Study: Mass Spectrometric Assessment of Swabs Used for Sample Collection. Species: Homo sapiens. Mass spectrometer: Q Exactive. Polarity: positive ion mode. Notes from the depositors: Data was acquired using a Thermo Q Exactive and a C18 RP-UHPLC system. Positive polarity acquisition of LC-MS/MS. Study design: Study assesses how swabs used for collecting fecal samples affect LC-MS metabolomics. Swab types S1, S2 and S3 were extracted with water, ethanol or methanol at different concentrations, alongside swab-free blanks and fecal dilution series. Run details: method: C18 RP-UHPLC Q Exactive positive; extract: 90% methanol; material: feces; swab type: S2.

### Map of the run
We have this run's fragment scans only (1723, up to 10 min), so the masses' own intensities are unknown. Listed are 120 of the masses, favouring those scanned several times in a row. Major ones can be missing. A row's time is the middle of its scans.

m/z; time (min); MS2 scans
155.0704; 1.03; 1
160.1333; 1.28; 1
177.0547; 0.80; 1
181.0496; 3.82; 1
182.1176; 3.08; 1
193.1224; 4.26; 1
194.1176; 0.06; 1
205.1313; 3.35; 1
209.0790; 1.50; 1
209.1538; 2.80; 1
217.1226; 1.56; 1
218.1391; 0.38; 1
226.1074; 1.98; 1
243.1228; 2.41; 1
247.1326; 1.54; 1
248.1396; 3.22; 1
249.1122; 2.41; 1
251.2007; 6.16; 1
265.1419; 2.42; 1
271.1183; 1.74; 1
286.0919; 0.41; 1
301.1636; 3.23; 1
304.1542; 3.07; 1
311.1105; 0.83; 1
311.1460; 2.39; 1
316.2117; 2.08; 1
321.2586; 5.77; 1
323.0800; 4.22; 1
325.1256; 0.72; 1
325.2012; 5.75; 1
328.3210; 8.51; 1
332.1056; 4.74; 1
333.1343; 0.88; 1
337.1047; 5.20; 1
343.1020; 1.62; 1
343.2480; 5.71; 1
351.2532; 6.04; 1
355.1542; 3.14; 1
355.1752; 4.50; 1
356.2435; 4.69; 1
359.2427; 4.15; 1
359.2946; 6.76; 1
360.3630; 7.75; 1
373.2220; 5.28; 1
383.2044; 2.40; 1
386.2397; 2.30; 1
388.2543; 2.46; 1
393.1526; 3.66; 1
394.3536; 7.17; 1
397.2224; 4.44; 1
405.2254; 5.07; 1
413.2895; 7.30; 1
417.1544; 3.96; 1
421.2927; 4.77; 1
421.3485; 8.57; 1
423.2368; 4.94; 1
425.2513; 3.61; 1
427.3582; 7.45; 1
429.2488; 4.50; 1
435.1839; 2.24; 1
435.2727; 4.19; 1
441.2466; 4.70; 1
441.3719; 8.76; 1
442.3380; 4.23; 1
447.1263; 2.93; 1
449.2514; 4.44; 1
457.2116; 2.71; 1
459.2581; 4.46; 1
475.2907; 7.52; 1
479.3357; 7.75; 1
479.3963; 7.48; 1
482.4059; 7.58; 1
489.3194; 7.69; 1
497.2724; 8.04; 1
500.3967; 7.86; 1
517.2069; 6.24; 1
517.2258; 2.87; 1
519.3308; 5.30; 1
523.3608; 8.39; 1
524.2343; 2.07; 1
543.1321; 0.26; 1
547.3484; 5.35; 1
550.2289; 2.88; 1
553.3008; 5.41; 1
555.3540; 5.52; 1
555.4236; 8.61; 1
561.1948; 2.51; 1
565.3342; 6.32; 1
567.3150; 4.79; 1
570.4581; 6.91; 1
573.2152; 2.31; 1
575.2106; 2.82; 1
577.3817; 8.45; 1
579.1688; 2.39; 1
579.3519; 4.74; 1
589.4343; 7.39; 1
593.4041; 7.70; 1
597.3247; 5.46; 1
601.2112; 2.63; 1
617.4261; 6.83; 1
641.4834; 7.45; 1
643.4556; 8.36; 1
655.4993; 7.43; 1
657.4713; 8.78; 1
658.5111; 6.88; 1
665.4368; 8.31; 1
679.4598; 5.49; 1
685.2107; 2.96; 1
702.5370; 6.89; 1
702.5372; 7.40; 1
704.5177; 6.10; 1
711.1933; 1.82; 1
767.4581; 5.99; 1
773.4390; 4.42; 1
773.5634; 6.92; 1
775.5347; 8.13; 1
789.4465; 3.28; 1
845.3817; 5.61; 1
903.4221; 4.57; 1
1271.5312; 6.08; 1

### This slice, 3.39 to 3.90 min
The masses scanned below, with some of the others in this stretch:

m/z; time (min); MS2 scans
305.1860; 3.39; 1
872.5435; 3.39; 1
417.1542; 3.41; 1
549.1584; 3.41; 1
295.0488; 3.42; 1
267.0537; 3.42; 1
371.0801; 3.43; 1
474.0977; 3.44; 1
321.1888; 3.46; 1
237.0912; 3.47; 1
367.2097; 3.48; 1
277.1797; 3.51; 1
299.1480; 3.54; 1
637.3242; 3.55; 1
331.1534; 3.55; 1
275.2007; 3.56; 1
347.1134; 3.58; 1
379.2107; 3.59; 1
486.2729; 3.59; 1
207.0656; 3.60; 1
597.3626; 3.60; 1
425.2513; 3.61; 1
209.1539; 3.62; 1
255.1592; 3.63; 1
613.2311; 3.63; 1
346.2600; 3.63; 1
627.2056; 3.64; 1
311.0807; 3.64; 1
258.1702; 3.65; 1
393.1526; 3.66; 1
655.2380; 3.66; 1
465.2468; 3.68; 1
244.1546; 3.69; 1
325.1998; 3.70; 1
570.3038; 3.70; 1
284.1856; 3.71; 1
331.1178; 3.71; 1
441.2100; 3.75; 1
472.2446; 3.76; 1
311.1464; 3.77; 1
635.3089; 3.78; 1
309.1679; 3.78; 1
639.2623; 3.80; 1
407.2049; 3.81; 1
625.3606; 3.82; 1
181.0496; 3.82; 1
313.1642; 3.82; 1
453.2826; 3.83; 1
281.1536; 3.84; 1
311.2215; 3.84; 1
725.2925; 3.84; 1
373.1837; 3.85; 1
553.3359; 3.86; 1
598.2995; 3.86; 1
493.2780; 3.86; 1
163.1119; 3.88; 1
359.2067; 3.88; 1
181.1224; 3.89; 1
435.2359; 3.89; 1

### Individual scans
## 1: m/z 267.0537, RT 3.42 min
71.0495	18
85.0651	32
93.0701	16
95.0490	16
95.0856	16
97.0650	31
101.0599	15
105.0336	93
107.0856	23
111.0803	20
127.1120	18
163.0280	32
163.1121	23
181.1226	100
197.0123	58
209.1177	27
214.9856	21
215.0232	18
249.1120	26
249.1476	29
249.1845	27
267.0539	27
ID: By mass alone: 127.1120 C8H15O+, 107.0856 C8H11+, 101.0599 C5H9O2+, 97.0650 C6H9O+, 95.0856 C7H11+, 95.0490 C6H7O+, 93.0701 C7H9+, 85.0651 C5H9O+, 71.0495 C4H7O+.

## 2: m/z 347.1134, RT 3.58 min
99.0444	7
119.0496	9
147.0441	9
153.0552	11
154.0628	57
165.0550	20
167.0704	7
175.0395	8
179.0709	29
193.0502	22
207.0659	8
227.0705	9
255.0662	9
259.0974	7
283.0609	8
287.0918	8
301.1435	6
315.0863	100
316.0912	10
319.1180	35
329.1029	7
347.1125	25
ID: Likely formula C18H18O7 ([M+H]+, ion C18H19O7+). (p = 0.90).
Peak formulas, by exact mass: 99.0444 C5H7O2+; 119.0496 C8H7O+; 147.0441 C9H7O2+; 153.0552 C8H9O3+; 154.0628 C8H10O3+•; 165.0550 C9H9O3+; 167.0704 C9H11O3+; 175.0395 C10H7O3+; 179.0709 C10H11O3+; 193.0502 C10H9O4+; 207.0659 C11H11O4+; 227.0705 C14H11O3+; 255.0662 C15H11O4+ (loss of C3H8O3); 259.0974 C15H15O4+ (loss of C3H4O3); 283.0609 C16H11O5+; 287.0918 C16H15O5+ (loss of C2H4O2); 315.0863 C17H15O6+ (loss of CH4O); 319.1180 C17H19O6+ (loss of CO); 329.1029 C18H17O6+ (loss of H2O); 347.1125 C18H19O7+ precursor

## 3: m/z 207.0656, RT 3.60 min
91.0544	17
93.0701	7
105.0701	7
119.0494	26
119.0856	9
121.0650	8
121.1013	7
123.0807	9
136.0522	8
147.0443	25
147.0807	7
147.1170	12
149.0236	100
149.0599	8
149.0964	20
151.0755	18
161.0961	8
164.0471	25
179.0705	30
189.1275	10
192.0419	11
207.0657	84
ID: Best ion formula, uncertain: C11H11O4+. This spectrum alone may not be enough to confirm it. (p = 0.75).
Peak formulas, by exact mass: 91.0544 C7H7+; 93.0701 C7H9+; 105.0701 C8H9+; 119.0494 C8H7O+ (loss of C3H4O3); 119.0856 C9H11+ (loss of C2O4); 121.0650 C8H9O+ (loss of C3H2O3); 123.0807 C8H11O+ (loss of C3O3); 147.0443 C9H7O2+ (loss of C2H4O2); 149.0236 C8H5O3+ (loss of C3H6O); 149.0599 C9H9O2+ (loss of C2H2O2); 151.0755 C9H11O2+ (loss of C2O2); 164.0471 C9H8O3+•; 179.0705 C10H11O3+ (loss of CO); 192.0419 C10H8O4+•; 207.0657 C11H11O4+ precursor

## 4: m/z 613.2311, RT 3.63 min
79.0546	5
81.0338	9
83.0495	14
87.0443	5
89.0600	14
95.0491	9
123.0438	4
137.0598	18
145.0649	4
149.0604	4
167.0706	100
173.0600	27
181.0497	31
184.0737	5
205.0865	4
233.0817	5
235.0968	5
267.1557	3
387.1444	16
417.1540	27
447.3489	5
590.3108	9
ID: Best ion formula, uncertain: C32H37O12+. (p = 0.58).
Peak formulas, by exact mass: 79.0546 C6H7+; 81.0338 C5H5O+; 83.0495 C5H7O+; 87.0443 C4H7O2+; 89.0600 C4H9O2+; 95.0491 C6H7O+; 123.0438 C7H7O2+; 137.0598 C8H9O2+; 167.0706 C9H11O3+; 173.0600 C11H9O2+; 181.0497 C9H9O4+; 233.0817 C13H13O4+; 235.0968 C13H15O4+; 387.1444 C21H23O7+; 417.1540 C22H25O8+

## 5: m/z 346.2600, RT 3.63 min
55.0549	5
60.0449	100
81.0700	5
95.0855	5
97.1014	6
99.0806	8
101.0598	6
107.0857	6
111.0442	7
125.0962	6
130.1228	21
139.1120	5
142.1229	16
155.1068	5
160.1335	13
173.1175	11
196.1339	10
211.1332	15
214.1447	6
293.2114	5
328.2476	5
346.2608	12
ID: Ranked ion formulas (unconfirmed): C18H36NO5+ 0.73. Top candidate: [M+H]+ of C18H35NO5. If C18H36NO5+: fragments: 328.2476 C18H34NO4+, 293.2114 C18H29O3+, 214.1447 C11H20NO3+, 173.1175 C9H17O3+, 160.1335 C8H18NO2+, 155.1068 C9H15O2+, 142.1229 C8H16NO+, 139.1120 C9H15O+, 130.1228 C7H16NO+, 125.0962 C8H13O+, 111.0442 C6H7O2+, 107.0857 C8H11+, 101.0598 C5H9O2+, 99.0806 C6H11O+, 97.1014 C7H13+, 95.0855 C7H11+, 81.0700 C6H9+, 60.0449 C2H6NO+, 55.0549 C4H7+.

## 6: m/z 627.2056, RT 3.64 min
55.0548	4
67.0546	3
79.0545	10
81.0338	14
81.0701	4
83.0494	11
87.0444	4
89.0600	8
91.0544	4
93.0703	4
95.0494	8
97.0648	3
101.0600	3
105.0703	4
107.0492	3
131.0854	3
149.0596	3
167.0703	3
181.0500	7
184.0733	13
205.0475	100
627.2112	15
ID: Best ion formula, uncertain: C30H36NaO13+. (p = 0.63).
Peak formulas, by exact mass: 55.0548 C4H7+; 79.0545 C6H7+; 81.0338 C5H5O+; 83.0494 C5H7O+; 89.0600 C4H9O2+; 93.0703 C7H9+; 95.0494 C6H7O+; 105.0703 C8H9+; 181.0500 C9H9O4+; 205.0475 C9H10NaO4+; 627.2112 C30H36NaO13+ precursor

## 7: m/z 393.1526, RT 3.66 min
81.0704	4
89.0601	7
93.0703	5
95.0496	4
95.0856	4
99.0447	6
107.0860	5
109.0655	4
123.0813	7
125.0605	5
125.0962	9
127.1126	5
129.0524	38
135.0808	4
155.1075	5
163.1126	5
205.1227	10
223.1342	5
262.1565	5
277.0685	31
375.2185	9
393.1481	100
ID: By mass alone: 163.1126 C11H15O+, 155.1075 C9H15O2+, 135.0808 C9H11O+, 125.0962 C8H13O+, 125.0605 C7H9O2+, 123.0813 C8H11O+, 109.0655 C7H9O+, 107.0860 C8H11+, 99.0447 C5H7O2+, 95.0856 C7H11+, 95.0496 C6H7O+, 93.0703 C7H9+, 89.0601 C4H9O2+, 81.0704 C6H9+. Possible markers: 89.0601 (polyethylene glycol unit).

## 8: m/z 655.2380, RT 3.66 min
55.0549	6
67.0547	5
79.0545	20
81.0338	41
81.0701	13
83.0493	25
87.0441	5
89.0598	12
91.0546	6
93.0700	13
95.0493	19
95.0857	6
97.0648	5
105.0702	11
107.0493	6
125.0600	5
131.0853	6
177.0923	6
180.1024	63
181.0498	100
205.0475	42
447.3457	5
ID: Best ion formula, uncertain: C32H40NaO13+. A better scan would help confirm this. (p = 0.67).
Peak formulas, by exact mass: 55.0549 C4H7+; 67.0547 C5H7+; 79.0545 C6H7+; 81.0338 C5H5O+; 81.0701 C6H9+; 83.0493 C5H7O+; 87.0441 C4H7O2+; 89.0598 C4H9O2+; 91.0546 C7H7+; 93.0700 C7H9+; 95.0493 C6H7O+; 95.0857 C7H11+; 97.0648 C6H9O+; 105.0702 C8H9+; 107.0493 C7H7O+; 125.0600 C7H9O2+; 131.0853 C10H11+; 177.0923 C11H13O2+; 181.0498 C9H9O4+; 205.0475 C9H10NaO4+

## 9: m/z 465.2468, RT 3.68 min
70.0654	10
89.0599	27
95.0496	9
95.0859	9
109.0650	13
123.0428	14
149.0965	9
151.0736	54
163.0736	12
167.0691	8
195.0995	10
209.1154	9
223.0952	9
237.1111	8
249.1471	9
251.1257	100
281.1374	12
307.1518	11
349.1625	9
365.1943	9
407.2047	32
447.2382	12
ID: Neutral losses: H2O to 447.2382. By mass alone: 149.0965 C10H13O+, 109.0650 C7H9O+, 95.0859 C7H11+, 95.0496 C6H7O+, 89.0599 C4H9O2+, 70.0654 C4H8N+. Possible markers: 89.0599 (polyethylene glycol unit).

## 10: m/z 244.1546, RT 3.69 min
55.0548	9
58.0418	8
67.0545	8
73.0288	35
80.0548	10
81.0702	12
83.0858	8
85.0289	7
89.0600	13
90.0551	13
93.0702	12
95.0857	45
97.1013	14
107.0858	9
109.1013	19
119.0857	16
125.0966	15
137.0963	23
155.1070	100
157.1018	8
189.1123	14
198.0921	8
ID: Ion formula C12H22NO4+; adduct and structure open. (p = 0.92).
Peak formulas, by exact mass: 55.0548 C4H7+; 67.0545 C5H7+; 73.0288 C3H5O2+; 81.0702 C6H9+; 83.0858 C6H11+; 85.0289 C4H5O2+; 89.0600 C4H9O2+; 93.0702 C7H9+; 95.0857 C7H11+; 97.1013 C7H13+; 107.0858 C8H11+; 109.1013 C8H13+; 119.0857 C9H11+; 125.0966 C8H13O+; 137.0963 C9H13O+; 155.1070 C9H15O2+ (loss of C3H7NO2); 189.1123 C9H17O4+ (loss of C3H5N)

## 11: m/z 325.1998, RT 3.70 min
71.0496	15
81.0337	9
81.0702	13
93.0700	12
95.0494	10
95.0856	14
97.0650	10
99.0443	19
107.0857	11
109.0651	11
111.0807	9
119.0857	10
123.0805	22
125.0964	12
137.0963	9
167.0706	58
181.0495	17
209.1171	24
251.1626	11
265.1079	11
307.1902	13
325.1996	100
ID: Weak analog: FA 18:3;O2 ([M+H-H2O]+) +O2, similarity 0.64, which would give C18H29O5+. Ranked ion formulas (unconfirmed): C18H29O5+ 0.83. If C18H29O5+: fragments: 307.1902 C18H27O4+, 209.1171 C12H17O3+, 181.0495 C9H9O4+, 167.0706 C9H11O3+, 137.0963 C9H13O+, 125.0964 C8H13O+, 123.0805 C8H11O+, 119.0857 C9H11+, 111.0807 C7H11O+, 109.0651 C7H9O+, 107.0857 C8H11+, 99.0443 C5H7O2+, 97.0650 C6H9O+, 95.0856 C7H11+, 95.0494 C6H7O+, 93.0700 C7H9+, 81.0702 C6H9+, 81.0337 C5H5O+, 71.0496 C4H7O+. Neutral losses: H2O to 307.1902.

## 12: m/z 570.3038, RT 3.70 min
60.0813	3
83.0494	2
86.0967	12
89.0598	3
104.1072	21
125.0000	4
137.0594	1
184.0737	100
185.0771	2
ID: Ranked ion formulas (unconfirmed): C30H45NNaO8+ 0.56. Top candidate: [M+Na]+ of C30H45NO8. If C30H45NNaO8+: assigned ions: 104.1072 C5H14NO+, 86.0967 C5H12N+.

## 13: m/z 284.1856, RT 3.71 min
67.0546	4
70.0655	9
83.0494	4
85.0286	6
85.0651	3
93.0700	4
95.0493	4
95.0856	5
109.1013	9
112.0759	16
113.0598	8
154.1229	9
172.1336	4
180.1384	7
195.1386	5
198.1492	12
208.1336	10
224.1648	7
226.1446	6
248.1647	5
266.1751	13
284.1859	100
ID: Ion formula C15H26NO4+; adduct and structure open. (p = 1.00).
Peak formulas, by exact mass: 67.0546 C5H7+; 70.0655 C4H8N+; 83.0494 C5H7O+; 85.0286 C4H5O2+; 85.0651 C5H9O+; 93.0700 C7H9+; 95.0493 C6H7O+; 95.0856 C7H11+; 109.1013 C8H13+; 112.0759 C6H10NO+; 113.0598 C6H9O2+; 154.1229 C9H16NO+; 172.1336 C9H18NO2+; 180.1384 C11H18NO+; 195.1386 C12H19O2+ (loss of C3H7NO2); 198.1492 C11H20NO2+ (loss of C4H6O2); 208.1336 C12H18NO2+ (loss of C3H8O2); 224.1648 C13H22NO2+ (loss of C2H4O2); 226.1446 C12H20NO3+ (loss of C3H6O); 248.1647 C15H22NO2+ (loss of 2 H2O); 266.1751 C15H24NO3+ (loss of H2O); 284.1859 C15H26NO4+ precursor

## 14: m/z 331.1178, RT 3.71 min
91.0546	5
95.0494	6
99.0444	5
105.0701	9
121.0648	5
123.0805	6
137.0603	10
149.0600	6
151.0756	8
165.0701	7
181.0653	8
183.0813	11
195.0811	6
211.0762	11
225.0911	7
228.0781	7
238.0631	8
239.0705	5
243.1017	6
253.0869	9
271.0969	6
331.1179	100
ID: Likely formula C18H18O6 ([M+H]+, ion C18H19O6+). (p = 0.72).
Peak formulas, by exact mass: 91.0546 C7H7+; 95.0494 C6H7O+; 99.0444 C5H7O2+; 105.0701 C8H9+; 121.0648 C8H9O+; 123.0805 C8H11O+; 137.0603 C8H9O2+; 149.0600 C9H9O2+; 151.0756 C9H11O2+; 165.0701 C13H9+; 181.0653 C13H9O+; 183.0813 C13H11O+; 195.0811 C14H11O+; 211.0762 C14H11O2+; 225.0911 C15H13O2+; 228.0781 C14H12O3+•; 238.0631 C15H10O3+•; 239.0705 C15H11O3+ (loss of C3H8O3); 243.1017 C15H15O3+ (loss of C3H4O3); 253.0869 C16H13O3+ (loss of C2H6O3); 271.0969 C16H15O4+ (loss of C2H4O2); 331.1179 C18H19O6+ precursor

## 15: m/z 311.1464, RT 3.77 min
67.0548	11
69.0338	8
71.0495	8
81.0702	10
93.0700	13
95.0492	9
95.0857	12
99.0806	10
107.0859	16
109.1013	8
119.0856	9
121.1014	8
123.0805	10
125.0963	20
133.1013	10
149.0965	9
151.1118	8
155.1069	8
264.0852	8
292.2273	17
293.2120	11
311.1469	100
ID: Best ion formula, uncertain: C14H24NaO6+. Another ion of the same compound would help confirm this. (p = 0.69).
Peak formulas, by exact mass: 67.0548 C5H7+; 69.0338 C4H5O+; 71.0495 C4H7O+; 81.0702 C6H9+; 93.0700 C7H9+; 95.0492 C6H7O+; 95.0857 C7H11+; 99.0806 C6H11O+; 107.0859 C8H11+; 109.1013 C8H13+; 119.0856 C9H11+; 121.1014 C9H13+; 123.0805 C8H11O+; 125.0963 C8H13O+; 133.1013 C10H13+; 149.0965 C10H13O+; 151.1118 C10H15O+; 155.1069 C9H15O2+; 311.1469 C14H24NaO6+ precursor

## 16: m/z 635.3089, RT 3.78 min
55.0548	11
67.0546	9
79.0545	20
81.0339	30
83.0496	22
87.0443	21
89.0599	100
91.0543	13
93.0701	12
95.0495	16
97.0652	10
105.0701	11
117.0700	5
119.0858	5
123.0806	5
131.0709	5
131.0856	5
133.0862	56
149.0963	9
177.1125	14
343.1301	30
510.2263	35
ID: By mass alone: 149.0963 C10H13O+, 133.0862 C6H13O3+, 131.0856 C10H11+, 131.0709 C6H11O3+, 105.0701 C8H9+, 97.0652 C6H9O+, 95.0495 C6H7O+, 93.0701 C7H9+, 91.0543 C7H7+, 89.0599 C4H9O2+, 87.0443 C4H7O2+, 83.0496 C5H7O+, 81.0339 C5H5O+, 79.0545 C6H7+, 67.0546 C5H7+, 55.0548 C4H7+. Possible markers: 133.0862 (polyethylene glycol unit), 89.0599 (polyethylene glycol unit).

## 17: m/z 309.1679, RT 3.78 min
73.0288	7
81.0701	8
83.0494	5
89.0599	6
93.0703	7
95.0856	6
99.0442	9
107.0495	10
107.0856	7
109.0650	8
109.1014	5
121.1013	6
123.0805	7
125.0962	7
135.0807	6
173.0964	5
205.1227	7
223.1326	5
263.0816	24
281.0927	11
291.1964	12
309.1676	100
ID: Best ion formula, uncertain: C15H26NaO5+. May be an in-source fragment. (p = 0.63).
Peak formulas, by exact mass: 73.0288 C3H5O2+; 81.0701 C6H9+; 83.0494 C5H7O+; 89.0599 C4H9O2+; 93.0703 C7H9+; 95.0856 C7H11+; 99.0442 C5H7O2+; 107.0495 C7H7O+; 107.0856 C8H11+; 109.0650 C7H9O+; 109.1014 C8H13+; 121.1013 C9H13+; 123.0805 C8H11O+; 125.0962 C8H13O+; 135.0807 C9H11O+; 173.0964 C12H13O+; 205.1227 C13H17O2+; 223.1326 C13H19O3+; 309.1676 C15H26NaO5+ precursor

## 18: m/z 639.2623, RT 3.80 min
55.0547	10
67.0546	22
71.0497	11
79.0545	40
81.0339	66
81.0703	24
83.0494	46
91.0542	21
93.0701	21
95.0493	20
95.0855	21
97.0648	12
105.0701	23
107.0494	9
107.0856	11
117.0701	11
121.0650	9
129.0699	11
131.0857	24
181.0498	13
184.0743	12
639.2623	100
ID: Ranked ion formulas (unconfirmed): C31H43O14+ 0.18. By mass alone: 131.0857 C10H11+, 129.0699 C10H9+, 121.0650 C8H9O+, 117.0701 C9H9+, 107.0856 C8H11+, 107.0494 C7H7O+, 105.0701 C8H9+, 97.0648 C6H9O+, 95.0855 C7H11+, 95.0493 C6H7O+, 93.0701 C7H9+, 91.0542 C7H7+, 83.0494 C5H7O+, 81.0703 C6H9+, 81.0339 C5H5O+, 79.0545 C6H7+, 71.0497 C4H7O+, 67.0546 C5H7+, 55.0547 C4H7+. Possible markers: 91.0542 (benzyl or tropylium).

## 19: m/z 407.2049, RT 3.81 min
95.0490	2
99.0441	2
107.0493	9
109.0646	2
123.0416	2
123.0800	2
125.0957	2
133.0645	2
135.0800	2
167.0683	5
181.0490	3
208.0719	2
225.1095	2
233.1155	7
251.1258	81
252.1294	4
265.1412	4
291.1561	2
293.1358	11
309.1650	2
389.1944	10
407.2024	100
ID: Best ion formula, uncertain: C20H32NaO7+. (p = 0.71).
Peak formulas, by exact mass: 107.0493 C7H7O+; 167.0683 C7H12NaO3+; 233.1155 C12H18NaO3+; 251.1258 C12H20NaO4+; 265.1412 C13H22NaO4+; 293.1358 C14H22NaO5+; 389.1944 C20H30NaO6+ (loss of H2O); 407.2024 C20H32NaO7+ precursor

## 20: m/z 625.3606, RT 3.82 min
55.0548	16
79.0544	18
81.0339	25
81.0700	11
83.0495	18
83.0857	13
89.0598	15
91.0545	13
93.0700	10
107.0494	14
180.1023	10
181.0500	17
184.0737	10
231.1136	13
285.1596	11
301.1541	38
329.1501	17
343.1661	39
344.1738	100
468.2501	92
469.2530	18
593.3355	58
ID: Likely formula C34H48N4O7 ([M+H]+, ion C34H49N4O7+). (p = 0.89). Class: Tetrapyrroles and derivatives. A better scan would help confirm this.
Peak formulas, by exact mass: 55.0548 C4H7+; 79.0544 C6H7+; 81.0339 C5H5O+; 81.0700 C6H9+; 83.0495 C5H7O+; 83.0857 C6H11+; 91.0545 C7H7+; 93.0700 C7H9+; 107.0494 C7H7O+; 180.1023 C10H14NO2+; 181.0500 C9H9O4+; 231.1136 C13H15N2O2+; 285.1596 C17H21N2O2+; 301.1541 C17H21N2O3+; 329.1501 C18H21N2O4+; 343.1661 C19H23N2O4+; 344.1738 C19H24N2O4+•; 468.2501 C26H34N3O5+; 593.3355 C33H45N4O6+ (loss of CH4O)

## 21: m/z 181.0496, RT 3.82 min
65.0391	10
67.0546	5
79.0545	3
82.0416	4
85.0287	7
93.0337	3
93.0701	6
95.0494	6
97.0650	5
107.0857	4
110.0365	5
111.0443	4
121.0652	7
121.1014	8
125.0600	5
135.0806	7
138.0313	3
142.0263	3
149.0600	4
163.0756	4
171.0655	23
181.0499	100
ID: Tentatively Syringic acid, COc1cc(C(=O)O)cc(OC)c1O (C9H10O5, [M+H-H2O]+). (p = 0.56).
Possible structures for C9H10O5 [M+H-H2O]+ (probability): Syringic acid, COc1cc(C(=O)O)cc(OC)c1O, p=0.56; 3-Hydroxy-4,5-dimethoxybenzoic acid, COc1cc(C(=O)O)cc(O)c1OC, p=0.05; something else, p=0.39
Peak formulas, by exact mass: 65.0391 C5H5+; 67.0546 C5H7+; 79.0545 C6H7+; 85.0287 C4H5O2+ (loss of C5H4O2); 93.0337 C6H5O+ (loss of C3H4O3); 93.0701 C7H9+ (loss of C2O4); 95.0494 C6H7O+ (loss of C3H2O3); 97.0650 C6H9O+ (loss of C3O3); 110.0365 C6H6O2+•; 111.0443 C6H7O2+ (loss of C3H2O2); 125.0600 C7H9O2+ (loss of C2O2); 138.0313 C7H6O3+•; 142.0263 C6H6O4+•; 181.0499 C9H9O4+ precursor

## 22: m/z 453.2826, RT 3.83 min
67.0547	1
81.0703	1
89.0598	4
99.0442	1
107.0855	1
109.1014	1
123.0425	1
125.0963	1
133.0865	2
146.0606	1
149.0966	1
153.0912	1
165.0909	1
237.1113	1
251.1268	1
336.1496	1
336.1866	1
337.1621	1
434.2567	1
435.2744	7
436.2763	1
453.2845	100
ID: Likely formula C23H42O7 ([M+Na]+, ion C23H42NaO7+). (p = 0.75).
Peak formulas, by exact mass: 67.0547 C5H7+; 81.0703 C6H9+; 89.0598 C4H9O2+; 99.0442 C5H7O2+; 107.0855 C8H11+; 109.1014 C8H13+; 123.0425 C5H8NaO2+; 125.0963 C8H13O+; 133.0865 C6H13O3+; 149.0966 C10H13O+; 153.0912 C9H13O2+; 165.0909 C10H13O2+; 251.1268 C12H20NaO4+; 337.1621 C16H26NaO6+; 453.2845 C23H42NaO7+ precursor

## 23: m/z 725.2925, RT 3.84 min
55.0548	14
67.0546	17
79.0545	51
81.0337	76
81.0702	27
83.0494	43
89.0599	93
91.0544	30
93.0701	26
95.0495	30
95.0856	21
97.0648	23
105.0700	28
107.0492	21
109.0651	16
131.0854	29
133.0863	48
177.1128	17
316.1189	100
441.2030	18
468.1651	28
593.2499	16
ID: Ranked ion formulas (unconfirmed): C37H45N2O13+ 0.19. Neutral losses: C5H8O4 to 593.2499. By mass alone: 133.0863 C6H13O3+, 131.0854 C10H11+, 109.0651 C7H9O+, 107.0492 C7H7O+, 105.0700 C8H9+, 97.0648 C6H9O+, 95.0856 C7H11+, 95.0495 C6H7O+, 93.0701 C7H9+, 91.0544 C7H7+, 89.0599 C4H9O2+, 83.0494 C5H7O+, 81.0702 C6H9+, 81.0337 C5H5O+, 79.0545 C6H7+, 67.0546 C5H7+, 55.0548 C4H7+. Possible markers: 133.0863 (polyethylene glycol unit), 91.0544 (benzyl or tropylium), 89.0599 (polyethylene glycol unit).

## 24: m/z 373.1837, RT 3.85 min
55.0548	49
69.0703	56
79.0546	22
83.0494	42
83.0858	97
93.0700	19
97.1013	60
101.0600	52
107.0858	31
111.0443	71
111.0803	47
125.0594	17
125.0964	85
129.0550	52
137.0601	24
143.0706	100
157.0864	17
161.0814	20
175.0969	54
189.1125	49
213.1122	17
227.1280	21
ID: Ranked ion formulas (unconfirmed): C16H30NaO8+ 0.28. By mass alone: 161.0814 C7H13O4+, 157.0864 C8H13O3+, 143.0706 C7H11O3+, 129.0550 C6H9O3+, 125.0964 C8H13O+, 111.0803 C7H11O+, 111.0443 C6H7O2+, 107.0858 C8H11+, 101.0600 C5H9O2+, 97.1013 C7H13+, 93.0700 C7H9+, 83.0858 C6H11+, 83.0494 C5H7O+, 79.0546 C6H7+, 69.0703 C5H9+, 55.0548 C4H7+.

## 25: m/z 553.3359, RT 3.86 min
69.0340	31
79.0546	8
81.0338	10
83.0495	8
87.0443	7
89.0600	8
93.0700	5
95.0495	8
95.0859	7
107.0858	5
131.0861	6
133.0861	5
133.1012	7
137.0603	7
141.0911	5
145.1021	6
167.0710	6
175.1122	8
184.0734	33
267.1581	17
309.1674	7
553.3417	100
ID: Ranked ion formulas (unconfirmed): C28H50NaO9+ 0.12. By mass alone: 167.0710 C9H11O3+, 145.1021 C11H13+, 141.0911 C8H13O2+, 137.0603 C8H9O2+, 133.1012 C10H13+, 133.0861 C6H13O3+, 131.0861 C10H11+, 107.0858 C8H11+, 95.0859 C7H11+, 95.0495 C6H7O+, 93.0700 C7H9+, 89.0600 C4H9O2+, 87.0443 C4H7O2+, 83.0495 C5H7O+, 81.0338 C5H5O+, 79.0546 C6H7+, 69.0340 C4H5O+. Possible markers: 133.0861 (polyethylene glycol unit), 89.0600 (polyethylene glycol unit).

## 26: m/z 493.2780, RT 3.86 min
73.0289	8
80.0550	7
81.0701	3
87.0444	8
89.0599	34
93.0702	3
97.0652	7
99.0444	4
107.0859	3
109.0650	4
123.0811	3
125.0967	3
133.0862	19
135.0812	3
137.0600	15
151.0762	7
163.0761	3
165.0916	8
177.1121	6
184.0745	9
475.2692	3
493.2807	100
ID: Best ion formula, uncertain: C25H42NaO8+. A better scan would help confirm this. (p = 0.70).
Possible structures for C25H42O8 [M+Na]+ (probability): ciguatoxin IJKLM ring fragment, CC1CC(CO)C(O)OC2CC3OC4C(C)C(C)C5(CCCO5)OC4C(O)C(C)C3OC2C1, p=0.15; COC1C(C)OC(C)(CC(C)C=CC=C(C)C2OC(CC(=O)O)CC(O)C2(C)O)C(O)C1C, p=0.04; something else, p=0.81
Peak formulas, by exact mass: 73.0289 C3H5O2+; 81.0701 C6H9+; 87.0444 C4H7O2+; 89.0599 C4H9O2+; 93.0702 C7H9+; 97.0652 C6H9O+; 99.0444 C5H7O2+; 107.0859 C8H11+; 109.0650 C7H9O+; 123.0811 C8H11O+; 125.0967 C8H13O+; 133.0862 C6H13O3+; 135.0812 C9H11O+; 137.0600 C8H9O2+; 151.0762 C9H11O2+; 163.0761 C10H11O2+; 165.0916 C10H13O2+; 177.1121 C8H17O4+; 475.2692 C25H40NaO7+ (loss of H2O); 493.2807 C25H42NaO8+ precursor

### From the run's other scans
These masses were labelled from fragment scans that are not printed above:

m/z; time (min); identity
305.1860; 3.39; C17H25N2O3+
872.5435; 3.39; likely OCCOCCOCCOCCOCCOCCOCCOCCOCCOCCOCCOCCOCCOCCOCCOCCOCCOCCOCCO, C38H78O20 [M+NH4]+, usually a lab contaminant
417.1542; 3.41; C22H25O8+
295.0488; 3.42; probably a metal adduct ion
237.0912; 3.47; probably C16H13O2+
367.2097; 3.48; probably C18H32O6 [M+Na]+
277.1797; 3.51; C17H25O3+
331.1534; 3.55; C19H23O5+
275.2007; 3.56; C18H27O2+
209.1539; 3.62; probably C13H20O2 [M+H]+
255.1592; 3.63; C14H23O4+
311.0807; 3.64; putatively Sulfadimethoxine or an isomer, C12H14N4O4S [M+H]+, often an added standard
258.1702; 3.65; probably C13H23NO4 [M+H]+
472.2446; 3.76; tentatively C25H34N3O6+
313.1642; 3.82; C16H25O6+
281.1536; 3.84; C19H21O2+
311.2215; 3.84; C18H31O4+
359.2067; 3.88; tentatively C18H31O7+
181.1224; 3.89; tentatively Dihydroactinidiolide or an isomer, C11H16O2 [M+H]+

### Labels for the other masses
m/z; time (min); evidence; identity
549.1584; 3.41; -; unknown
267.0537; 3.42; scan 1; unknown
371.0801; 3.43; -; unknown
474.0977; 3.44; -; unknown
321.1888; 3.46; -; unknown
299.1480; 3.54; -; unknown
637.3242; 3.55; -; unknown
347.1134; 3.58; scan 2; probably C18H18O7 [M+H]+
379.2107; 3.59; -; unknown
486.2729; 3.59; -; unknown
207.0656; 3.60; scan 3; tentatively C11H11O4+
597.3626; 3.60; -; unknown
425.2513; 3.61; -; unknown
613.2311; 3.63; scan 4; tentatively C32H37O12+
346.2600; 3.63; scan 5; unknown
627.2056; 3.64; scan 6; tentatively C30H36NaO13+
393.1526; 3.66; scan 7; unknown
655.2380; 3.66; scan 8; tentatively C32H40NaO13+
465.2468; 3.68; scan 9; unknown
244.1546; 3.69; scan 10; C12H22NO4+
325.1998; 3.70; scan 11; unknown
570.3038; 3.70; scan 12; unknown
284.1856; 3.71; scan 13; C15H26NO4+
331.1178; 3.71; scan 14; probably C18H18O6 [M+H]+
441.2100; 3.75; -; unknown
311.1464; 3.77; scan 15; tentatively C14H24NaO6+
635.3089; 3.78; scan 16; unknown
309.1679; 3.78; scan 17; tentatively C15H26NaO5+
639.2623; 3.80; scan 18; unknown
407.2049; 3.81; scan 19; tentatively C20H32NaO7+
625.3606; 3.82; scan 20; probably C34H48N4O7 [M+H]+
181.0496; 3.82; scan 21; tentatively Syringic acid, C9H10O5 [M+H-H2O]+
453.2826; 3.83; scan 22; probably C23H42O7 [M+Na]+
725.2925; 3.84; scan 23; unknown
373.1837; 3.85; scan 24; unknown
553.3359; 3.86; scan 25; unknown
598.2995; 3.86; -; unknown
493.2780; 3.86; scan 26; tentatively C25H42NaO8+
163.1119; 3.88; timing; probably [M+H-H2O]+ of the molecule that gives 181.1224 (tentatively Dihydroactinidiolide or an isomer)
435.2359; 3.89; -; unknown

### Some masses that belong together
- At 3.89 min, 2 masses probably come from one molecule, tentatively Dihydroactinidiolide or an isomer (C11H16O2): 181.1224 [M+H]+ and 163.1119 [M+H-H2O]+.